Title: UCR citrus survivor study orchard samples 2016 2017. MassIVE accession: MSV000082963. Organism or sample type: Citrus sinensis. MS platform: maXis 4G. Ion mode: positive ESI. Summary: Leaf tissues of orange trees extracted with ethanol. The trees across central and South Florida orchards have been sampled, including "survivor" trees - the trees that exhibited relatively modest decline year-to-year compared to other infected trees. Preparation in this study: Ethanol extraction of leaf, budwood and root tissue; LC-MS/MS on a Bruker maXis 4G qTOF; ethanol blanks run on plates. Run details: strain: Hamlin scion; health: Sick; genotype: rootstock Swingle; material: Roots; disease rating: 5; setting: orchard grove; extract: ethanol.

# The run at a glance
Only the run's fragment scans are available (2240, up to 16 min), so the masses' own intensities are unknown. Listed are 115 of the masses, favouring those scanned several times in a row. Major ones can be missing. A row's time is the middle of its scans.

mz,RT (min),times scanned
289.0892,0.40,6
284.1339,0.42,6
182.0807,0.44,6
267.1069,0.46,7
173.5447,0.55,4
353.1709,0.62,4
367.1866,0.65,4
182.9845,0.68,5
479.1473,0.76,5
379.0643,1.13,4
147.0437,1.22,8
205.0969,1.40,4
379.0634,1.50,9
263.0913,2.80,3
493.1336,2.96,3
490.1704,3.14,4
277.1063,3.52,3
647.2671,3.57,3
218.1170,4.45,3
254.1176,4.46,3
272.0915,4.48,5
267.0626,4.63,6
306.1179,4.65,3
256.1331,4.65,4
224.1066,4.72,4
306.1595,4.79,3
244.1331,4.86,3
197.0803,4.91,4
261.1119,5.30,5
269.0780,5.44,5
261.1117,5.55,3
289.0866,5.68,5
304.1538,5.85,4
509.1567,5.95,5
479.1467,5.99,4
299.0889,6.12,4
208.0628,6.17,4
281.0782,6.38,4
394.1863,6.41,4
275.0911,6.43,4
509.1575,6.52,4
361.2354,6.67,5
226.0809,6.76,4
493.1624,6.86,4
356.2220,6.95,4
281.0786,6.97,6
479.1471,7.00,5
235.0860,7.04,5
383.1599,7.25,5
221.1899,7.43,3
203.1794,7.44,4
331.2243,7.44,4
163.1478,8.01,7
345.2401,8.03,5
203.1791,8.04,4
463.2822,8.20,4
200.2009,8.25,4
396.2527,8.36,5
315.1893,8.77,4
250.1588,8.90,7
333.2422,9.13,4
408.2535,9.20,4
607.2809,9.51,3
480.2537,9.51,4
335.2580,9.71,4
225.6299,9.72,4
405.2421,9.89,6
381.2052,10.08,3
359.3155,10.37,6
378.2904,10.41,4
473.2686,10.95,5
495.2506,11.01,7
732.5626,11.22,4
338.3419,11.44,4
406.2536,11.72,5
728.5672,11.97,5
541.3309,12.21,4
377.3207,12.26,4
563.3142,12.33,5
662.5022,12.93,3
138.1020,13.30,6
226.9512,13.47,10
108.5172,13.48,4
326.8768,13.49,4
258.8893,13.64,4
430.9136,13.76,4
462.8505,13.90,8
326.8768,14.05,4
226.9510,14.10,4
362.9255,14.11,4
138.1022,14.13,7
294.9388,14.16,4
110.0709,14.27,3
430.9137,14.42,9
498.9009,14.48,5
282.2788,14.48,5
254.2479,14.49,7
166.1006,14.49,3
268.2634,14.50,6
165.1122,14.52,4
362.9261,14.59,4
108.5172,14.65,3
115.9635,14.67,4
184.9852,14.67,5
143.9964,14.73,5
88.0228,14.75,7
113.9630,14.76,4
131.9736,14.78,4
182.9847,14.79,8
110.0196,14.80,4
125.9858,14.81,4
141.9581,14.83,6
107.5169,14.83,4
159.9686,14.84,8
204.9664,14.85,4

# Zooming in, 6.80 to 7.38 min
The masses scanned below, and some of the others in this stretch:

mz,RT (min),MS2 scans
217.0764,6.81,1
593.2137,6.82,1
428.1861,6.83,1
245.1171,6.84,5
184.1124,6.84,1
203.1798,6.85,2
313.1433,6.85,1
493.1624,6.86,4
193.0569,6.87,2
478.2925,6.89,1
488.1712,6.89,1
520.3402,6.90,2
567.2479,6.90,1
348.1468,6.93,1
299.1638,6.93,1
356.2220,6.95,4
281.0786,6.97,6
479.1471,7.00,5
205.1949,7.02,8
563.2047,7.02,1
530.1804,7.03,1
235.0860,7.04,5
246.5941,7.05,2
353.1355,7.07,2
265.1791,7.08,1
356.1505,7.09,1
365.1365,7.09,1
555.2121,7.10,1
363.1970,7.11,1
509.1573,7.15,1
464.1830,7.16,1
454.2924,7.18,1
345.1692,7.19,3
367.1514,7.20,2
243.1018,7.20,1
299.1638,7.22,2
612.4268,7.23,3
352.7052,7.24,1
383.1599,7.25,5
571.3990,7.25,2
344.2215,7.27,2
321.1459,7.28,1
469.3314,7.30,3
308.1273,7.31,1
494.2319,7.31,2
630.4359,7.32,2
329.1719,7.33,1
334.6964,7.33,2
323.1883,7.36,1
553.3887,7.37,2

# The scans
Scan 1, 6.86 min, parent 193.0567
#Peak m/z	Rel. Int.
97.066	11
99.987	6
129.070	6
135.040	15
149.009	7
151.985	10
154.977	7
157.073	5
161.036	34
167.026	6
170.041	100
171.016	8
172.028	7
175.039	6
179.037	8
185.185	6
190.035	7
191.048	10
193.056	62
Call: Low-mass fragments fit 129.070 C10H9+.

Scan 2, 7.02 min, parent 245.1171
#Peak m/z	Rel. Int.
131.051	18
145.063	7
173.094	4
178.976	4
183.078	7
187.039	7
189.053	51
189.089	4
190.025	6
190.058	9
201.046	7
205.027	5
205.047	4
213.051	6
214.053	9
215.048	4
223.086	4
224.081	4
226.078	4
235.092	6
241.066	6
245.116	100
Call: [M+H]+ of C15H16O3; a weak lead is Osthole, COc1ccc2ccc(=O)oc2c1CC=C(C)C or something close to it.

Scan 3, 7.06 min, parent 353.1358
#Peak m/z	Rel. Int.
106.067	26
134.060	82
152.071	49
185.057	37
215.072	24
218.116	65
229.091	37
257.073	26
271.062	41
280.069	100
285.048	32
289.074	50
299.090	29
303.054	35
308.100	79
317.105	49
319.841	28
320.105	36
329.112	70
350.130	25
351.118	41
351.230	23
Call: Tentative composition C21H21O5+. This scan alone may not settle the call. Some main peaks are unassigned, so the spectrum may be mixed.

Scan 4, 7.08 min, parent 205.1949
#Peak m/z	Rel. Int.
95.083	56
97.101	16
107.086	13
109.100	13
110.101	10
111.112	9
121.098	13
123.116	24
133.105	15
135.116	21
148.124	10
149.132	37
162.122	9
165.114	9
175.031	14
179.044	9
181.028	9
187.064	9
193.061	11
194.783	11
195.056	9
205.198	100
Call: Losses from the precursor: C4H8 to 149.132. Low-mass fragments fit 107.086 C8H11+, 97.101 C7H13+.

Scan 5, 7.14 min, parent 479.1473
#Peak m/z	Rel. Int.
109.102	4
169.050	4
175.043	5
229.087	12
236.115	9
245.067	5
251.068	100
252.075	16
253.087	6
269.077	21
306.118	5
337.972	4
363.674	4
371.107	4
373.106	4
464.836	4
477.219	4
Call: Ion formula C28H24NaO6+; adduct and structure open. This scan alone may not settle the call.
Assigned peaks: 371.107 C27H15O2+; 269.077 C14H14NaO4+; 253.087 C16H13O3+; 229.087 C14H13O3+; 169.050 C8H9O4+

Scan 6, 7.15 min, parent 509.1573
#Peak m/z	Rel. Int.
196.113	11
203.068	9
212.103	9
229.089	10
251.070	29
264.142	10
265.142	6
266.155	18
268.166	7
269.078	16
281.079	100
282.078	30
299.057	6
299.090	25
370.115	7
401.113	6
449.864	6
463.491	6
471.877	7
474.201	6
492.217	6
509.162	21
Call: Tentative composition C29H26NaO7+. This ion alone may not settle the call.
Assigned peaks: 401.113 C26H18NaO3+; 203.068 C10H12NaO3+

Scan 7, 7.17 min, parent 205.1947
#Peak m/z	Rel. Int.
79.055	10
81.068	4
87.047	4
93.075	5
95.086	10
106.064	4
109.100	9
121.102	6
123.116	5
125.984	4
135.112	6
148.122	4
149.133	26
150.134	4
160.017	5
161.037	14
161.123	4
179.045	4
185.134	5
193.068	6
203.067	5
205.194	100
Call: Ion formula C15H25+; adduct and structure open.

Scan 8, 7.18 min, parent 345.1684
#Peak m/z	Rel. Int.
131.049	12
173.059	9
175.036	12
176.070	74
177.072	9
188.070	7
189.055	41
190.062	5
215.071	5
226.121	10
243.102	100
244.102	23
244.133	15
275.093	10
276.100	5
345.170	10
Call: Ion C20H25O5+, likely [M+H]+ of C20H24O5; structure open.
Assigned peaks: 345.170 C20H25O5+ precursor; 275.093 C15H15O5+ (loss of C5H10); 243.102 C15H15O3+; 215.071 C13H11O3+; 189.055 C11H9O3+; 173.059 C11H9O2+; 131.049 C9H7O+
Candidates for C20H24O5 [M+H]+, with the chance of each: C=C(C)C(COC(=O)CC(C)C)c1c(OC)ccc2ccc(=O)oc12, p=0.07; COc1ccc2ccc(=O)oc2c1CC=C(C)COC(=O)CC(C)C, p=0.05; not listed, p=0.88

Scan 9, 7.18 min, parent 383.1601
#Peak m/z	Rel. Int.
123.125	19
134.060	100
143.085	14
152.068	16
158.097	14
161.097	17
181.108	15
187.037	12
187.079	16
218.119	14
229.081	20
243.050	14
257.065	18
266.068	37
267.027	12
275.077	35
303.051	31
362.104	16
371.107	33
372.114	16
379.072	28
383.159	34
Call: Ion C21H23N2O5+, likely [M+H]+ of C21H22N2O5; structure open. This scan alone may not settle the call.
Assigned peaks: 383.159 C21H23N2O5+ precursor; 229.081 C9H13N2O5+; 187.037 C11H7O3+; 161.097 C11H13O+; 158.097 C11H12N+; 143.085 C11H11+; 134.060 C8H8NO+

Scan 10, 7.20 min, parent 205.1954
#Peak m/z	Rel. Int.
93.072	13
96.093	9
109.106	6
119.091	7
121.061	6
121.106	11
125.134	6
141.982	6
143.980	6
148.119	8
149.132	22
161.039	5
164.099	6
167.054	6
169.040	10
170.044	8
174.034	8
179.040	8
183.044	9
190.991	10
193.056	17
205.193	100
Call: Tentative composition C15H25+.

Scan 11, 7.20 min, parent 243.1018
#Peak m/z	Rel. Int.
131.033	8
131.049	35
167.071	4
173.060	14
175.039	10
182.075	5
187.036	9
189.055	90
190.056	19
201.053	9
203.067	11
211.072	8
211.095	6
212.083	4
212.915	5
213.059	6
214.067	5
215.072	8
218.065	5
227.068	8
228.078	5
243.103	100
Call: Ion formula C15H15O3+; adduct and structure open. This scan alone may not settle the call.
Assigned peaks: 243.103 C15H15O3+ precursor; 227.068 C14H11O3+ (loss of CH4); 201.053 C12H9O3+ (loss of C3H6); 189.055 C11H9O3+ (loss of C4H6); 175.039 C10H7O3+ (loss of C5H8); 173.060 C11H9O2+ (loss of C4H6O); 167.071 C9H11O3+ (loss of C6H4); 131.049 C9H7O+
Candidates, with the chance of each: Auraptenol, C=C(C)C(O)Cc1c(OC)ccc2ccc(=O)oc12 as [M+H-H2O]+, p=0.16; Meranzin, COc1ccc2ccc(=O)oc2c1CC(O)C(C)(C)O as [M+H-2H2O]+, p=0.05; not listed, p=0.79

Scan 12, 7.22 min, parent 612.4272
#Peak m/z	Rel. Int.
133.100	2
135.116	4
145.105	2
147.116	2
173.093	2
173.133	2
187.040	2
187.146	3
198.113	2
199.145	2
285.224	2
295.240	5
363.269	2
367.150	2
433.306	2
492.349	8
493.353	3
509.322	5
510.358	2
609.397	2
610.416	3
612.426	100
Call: Tentative composition C37H58NO6+. This scan alone may not settle the call.
Assigned peaks: 612.426 C37H58NO6+ precursor; 510.358 C32H48NO4+; 509.322 C32H45O5+; 492.349 C32H46NO3+; 433.306 C30H41O2+; 363.269 C26H35O+; 295.240 C22H31+; 198.113 C10H16NO3+; 187.040 C11H7O3+; 173.133 C13H17+; 147.116 C11H15+; 135.116 C10H15+; 133.100 C10H13+

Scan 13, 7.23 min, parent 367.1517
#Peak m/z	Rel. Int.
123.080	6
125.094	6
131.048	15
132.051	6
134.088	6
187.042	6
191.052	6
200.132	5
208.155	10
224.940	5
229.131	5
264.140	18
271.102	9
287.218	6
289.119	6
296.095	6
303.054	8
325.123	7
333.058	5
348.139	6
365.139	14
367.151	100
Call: Elutes with scan 8, and the two masses fit one molecule, C20H24O5, as [M+H]+ there and [M+Na]+ here. So this ion is probably C20H24NaO5+.

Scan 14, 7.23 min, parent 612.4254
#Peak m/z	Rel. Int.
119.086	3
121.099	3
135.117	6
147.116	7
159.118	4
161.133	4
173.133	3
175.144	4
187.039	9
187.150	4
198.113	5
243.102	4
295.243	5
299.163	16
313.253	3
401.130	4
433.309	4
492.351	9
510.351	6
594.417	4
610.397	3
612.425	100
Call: Tentative composition C37H58NO6+.
Assigned peaks: 612.425 C37H58NO6+ precursor; 594.417 C37H56NO5+ (loss of H2O); 433.309 C30H41O2+; 313.253 C22H33O+; 299.163 C19H23O3+; 295.243 C22H31+; 243.102 C15H15O3+; 198.113 C10H16NO3+; 187.039 C11H7O3+; 173.133 C13H17+; 161.133 C12H17+; 147.116 C11H15+; 135.117 C10H15+; 119.086 C9H11+

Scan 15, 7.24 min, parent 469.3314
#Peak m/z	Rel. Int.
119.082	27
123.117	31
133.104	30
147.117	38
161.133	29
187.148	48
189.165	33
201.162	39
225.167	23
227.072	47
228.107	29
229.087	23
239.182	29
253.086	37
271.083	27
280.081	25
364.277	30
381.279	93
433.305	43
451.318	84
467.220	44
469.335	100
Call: Formula candidates: C22H49N2O6S+, score 0.34. Losses from the precursor: H2O to 451.318. Low-mass fragments fit 161.133 C12H17+, 147.117 C11H15+, 123.117 C9H15+.

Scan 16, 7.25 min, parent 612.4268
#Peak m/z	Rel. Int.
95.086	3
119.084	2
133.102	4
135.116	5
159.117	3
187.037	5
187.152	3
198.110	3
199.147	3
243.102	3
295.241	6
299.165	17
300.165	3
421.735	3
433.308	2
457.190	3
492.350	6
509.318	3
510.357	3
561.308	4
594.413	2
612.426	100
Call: Tentative composition C37H58NO6+. This scan alone may not settle the call.
Assigned peaks: 612.426 C37H58NO6+ precursor; 594.413 C37H56NO5+ (loss of H2O); 510.357 C32H48NO4+; 492.350 C32H46NO3+; 433.308 C30H41O2+; 299.165 C19H23O3+; 295.241 C22H31+; 243.102 C15H15O3+; 199.147 C15H19+; 187.037 C11H7O3+; 159.117 C12H15+; 135.116 C10H15+; 133.102 C10H13+; 95.086 C7H11+

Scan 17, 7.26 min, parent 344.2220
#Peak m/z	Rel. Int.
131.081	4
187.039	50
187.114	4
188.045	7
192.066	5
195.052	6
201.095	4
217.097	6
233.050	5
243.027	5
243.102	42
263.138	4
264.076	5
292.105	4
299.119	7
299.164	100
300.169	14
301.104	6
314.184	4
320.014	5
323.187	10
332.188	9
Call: Tentative composition C21H30NO3+.
Assigned peaks: 299.164 C19H23O3+ (loss of C2H7N); 243.102 C15H15O3+; 192.066 C10H10NO3+; 187.039 C11H7O3+

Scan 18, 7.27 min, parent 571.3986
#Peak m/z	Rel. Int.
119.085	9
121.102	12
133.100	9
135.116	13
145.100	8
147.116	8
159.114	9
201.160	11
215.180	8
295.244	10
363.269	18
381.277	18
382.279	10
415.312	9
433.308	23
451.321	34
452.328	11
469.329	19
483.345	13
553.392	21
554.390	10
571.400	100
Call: Ion formula C35H55O6+; adduct and structure open.
Assigned peaks: 571.400 C35H55O6+ precursor; 553.392 C35H53O5+ (loss of H2O); 483.345 C31H47O4+ (loss of C4H8O2); 469.329 C30H45O4+; 451.321 C30H43O3+; 381.277 C26H37O2+; 363.269 C26H35O+; 295.244 C22H31+; 215.180 C16H23+; 147.116 C11H15+; 145.100 C11H13+; 135.116 C10H15+; 133.100 C10H13+; 121.102 C9H13+; 119.085 C9H11+

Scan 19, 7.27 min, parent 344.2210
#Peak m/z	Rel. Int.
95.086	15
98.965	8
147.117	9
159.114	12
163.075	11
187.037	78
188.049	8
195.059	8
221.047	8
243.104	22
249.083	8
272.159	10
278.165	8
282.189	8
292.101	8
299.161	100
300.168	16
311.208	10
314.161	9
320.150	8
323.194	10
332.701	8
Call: Tentative composition C21H30NO3+. This scan alone may not settle the call.
Assigned peaks: 299.161 C19H23O3+ (loss of C2H7N); 187.037 C11H7O3+; 163.075 C10H11O2+; 147.117 C11H15+; 95.086 C7H11+

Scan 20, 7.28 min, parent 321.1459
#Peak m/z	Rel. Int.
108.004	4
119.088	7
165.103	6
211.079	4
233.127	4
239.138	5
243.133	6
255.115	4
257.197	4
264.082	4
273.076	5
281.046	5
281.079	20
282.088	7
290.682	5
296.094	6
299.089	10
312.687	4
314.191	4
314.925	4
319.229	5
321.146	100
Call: Ion formula C19H22NaO3+; adduct and structure open. This ion alone may not settle the call.

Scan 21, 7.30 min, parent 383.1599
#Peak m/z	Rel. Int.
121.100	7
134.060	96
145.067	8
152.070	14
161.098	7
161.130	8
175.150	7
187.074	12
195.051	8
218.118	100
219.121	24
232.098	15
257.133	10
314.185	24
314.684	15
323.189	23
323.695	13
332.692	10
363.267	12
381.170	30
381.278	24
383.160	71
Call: Ion C21H23N2O5+, likely [M+H]+ of C21H22N2O5; structure open. This scan alone may not settle the call.
Assigned peaks: 383.160 C21H23N2O5+ precursor; 257.133 C20H17+; 232.098 C13H14NO3+; 218.118 C13H16NO2+; 187.074 C12H11O2+; 152.070 C8H10NO2+; 134.060 C8H8NO+; 121.100 C9H13+

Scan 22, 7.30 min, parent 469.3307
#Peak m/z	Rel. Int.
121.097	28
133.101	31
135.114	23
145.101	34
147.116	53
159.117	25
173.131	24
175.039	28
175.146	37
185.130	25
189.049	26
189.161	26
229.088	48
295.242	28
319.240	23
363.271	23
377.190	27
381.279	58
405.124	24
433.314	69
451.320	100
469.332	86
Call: Ion formula C30H45O4+; adduct and structure open.

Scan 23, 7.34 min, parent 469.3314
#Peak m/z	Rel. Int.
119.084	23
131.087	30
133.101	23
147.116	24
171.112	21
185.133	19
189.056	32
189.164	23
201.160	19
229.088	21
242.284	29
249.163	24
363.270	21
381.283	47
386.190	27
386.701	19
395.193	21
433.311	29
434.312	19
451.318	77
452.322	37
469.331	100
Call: Ion formula C30H45O4+; adduct and structure open. Some main peaks are unassigned, so the spectrum may be mixed.

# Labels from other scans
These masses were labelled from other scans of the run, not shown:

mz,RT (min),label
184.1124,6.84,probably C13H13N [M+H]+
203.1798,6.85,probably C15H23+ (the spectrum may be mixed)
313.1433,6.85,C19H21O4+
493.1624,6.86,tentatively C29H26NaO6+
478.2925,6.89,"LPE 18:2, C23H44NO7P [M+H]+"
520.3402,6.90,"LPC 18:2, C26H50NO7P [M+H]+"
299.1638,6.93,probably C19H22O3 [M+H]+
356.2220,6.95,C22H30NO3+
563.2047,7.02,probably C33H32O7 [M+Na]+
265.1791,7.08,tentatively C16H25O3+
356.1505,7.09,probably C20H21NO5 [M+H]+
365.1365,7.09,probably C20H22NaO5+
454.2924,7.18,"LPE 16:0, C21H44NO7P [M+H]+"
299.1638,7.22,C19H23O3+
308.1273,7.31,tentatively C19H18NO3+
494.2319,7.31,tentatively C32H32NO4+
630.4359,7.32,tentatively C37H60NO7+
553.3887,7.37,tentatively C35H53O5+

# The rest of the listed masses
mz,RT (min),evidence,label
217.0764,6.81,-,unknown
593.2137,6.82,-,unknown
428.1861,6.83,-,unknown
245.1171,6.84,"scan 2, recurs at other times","tentatively Osthole or an isomer, C15H16O3 [M+H]+ (perhaps background, or a peak's tail)"
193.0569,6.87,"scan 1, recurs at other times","unknown (perhaps background, or a peak's tail)"
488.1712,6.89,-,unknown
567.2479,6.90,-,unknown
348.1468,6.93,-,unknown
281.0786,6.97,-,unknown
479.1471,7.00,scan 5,probably C28H24NaO6+
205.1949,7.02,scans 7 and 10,probably C15H25+
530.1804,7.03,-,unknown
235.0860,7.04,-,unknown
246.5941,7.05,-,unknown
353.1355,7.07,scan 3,tentatively C21H21O5+ (the spectrum may be mixed)
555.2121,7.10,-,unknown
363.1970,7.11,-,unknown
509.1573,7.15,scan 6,tentatively C29H26NaO7+
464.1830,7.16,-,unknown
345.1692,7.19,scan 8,probably C20H24O5 [M+H]+
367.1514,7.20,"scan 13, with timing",probably [M+Na]+ of the molecule that gives 345.1692 (C20H24O5)
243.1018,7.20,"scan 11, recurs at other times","probably C15H15O3+ (perhaps background, or a peak's tail)"
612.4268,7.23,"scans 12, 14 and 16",tentatively C37H58NO6+
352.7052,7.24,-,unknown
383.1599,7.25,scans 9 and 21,probably C21H22N2O5 [M+H]+
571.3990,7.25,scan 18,C35H55O6+
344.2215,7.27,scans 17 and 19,tentatively C21H30NO3+
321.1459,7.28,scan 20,probably C19H22NaO3+
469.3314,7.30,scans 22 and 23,probably C30H45O4+
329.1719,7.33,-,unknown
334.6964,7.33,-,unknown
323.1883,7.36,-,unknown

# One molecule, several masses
- At 7.19 min, 2 masses probably come from one molecule, C20H24O5: 345.1692 [M+H]+ and 367.1514 [M+Na]+.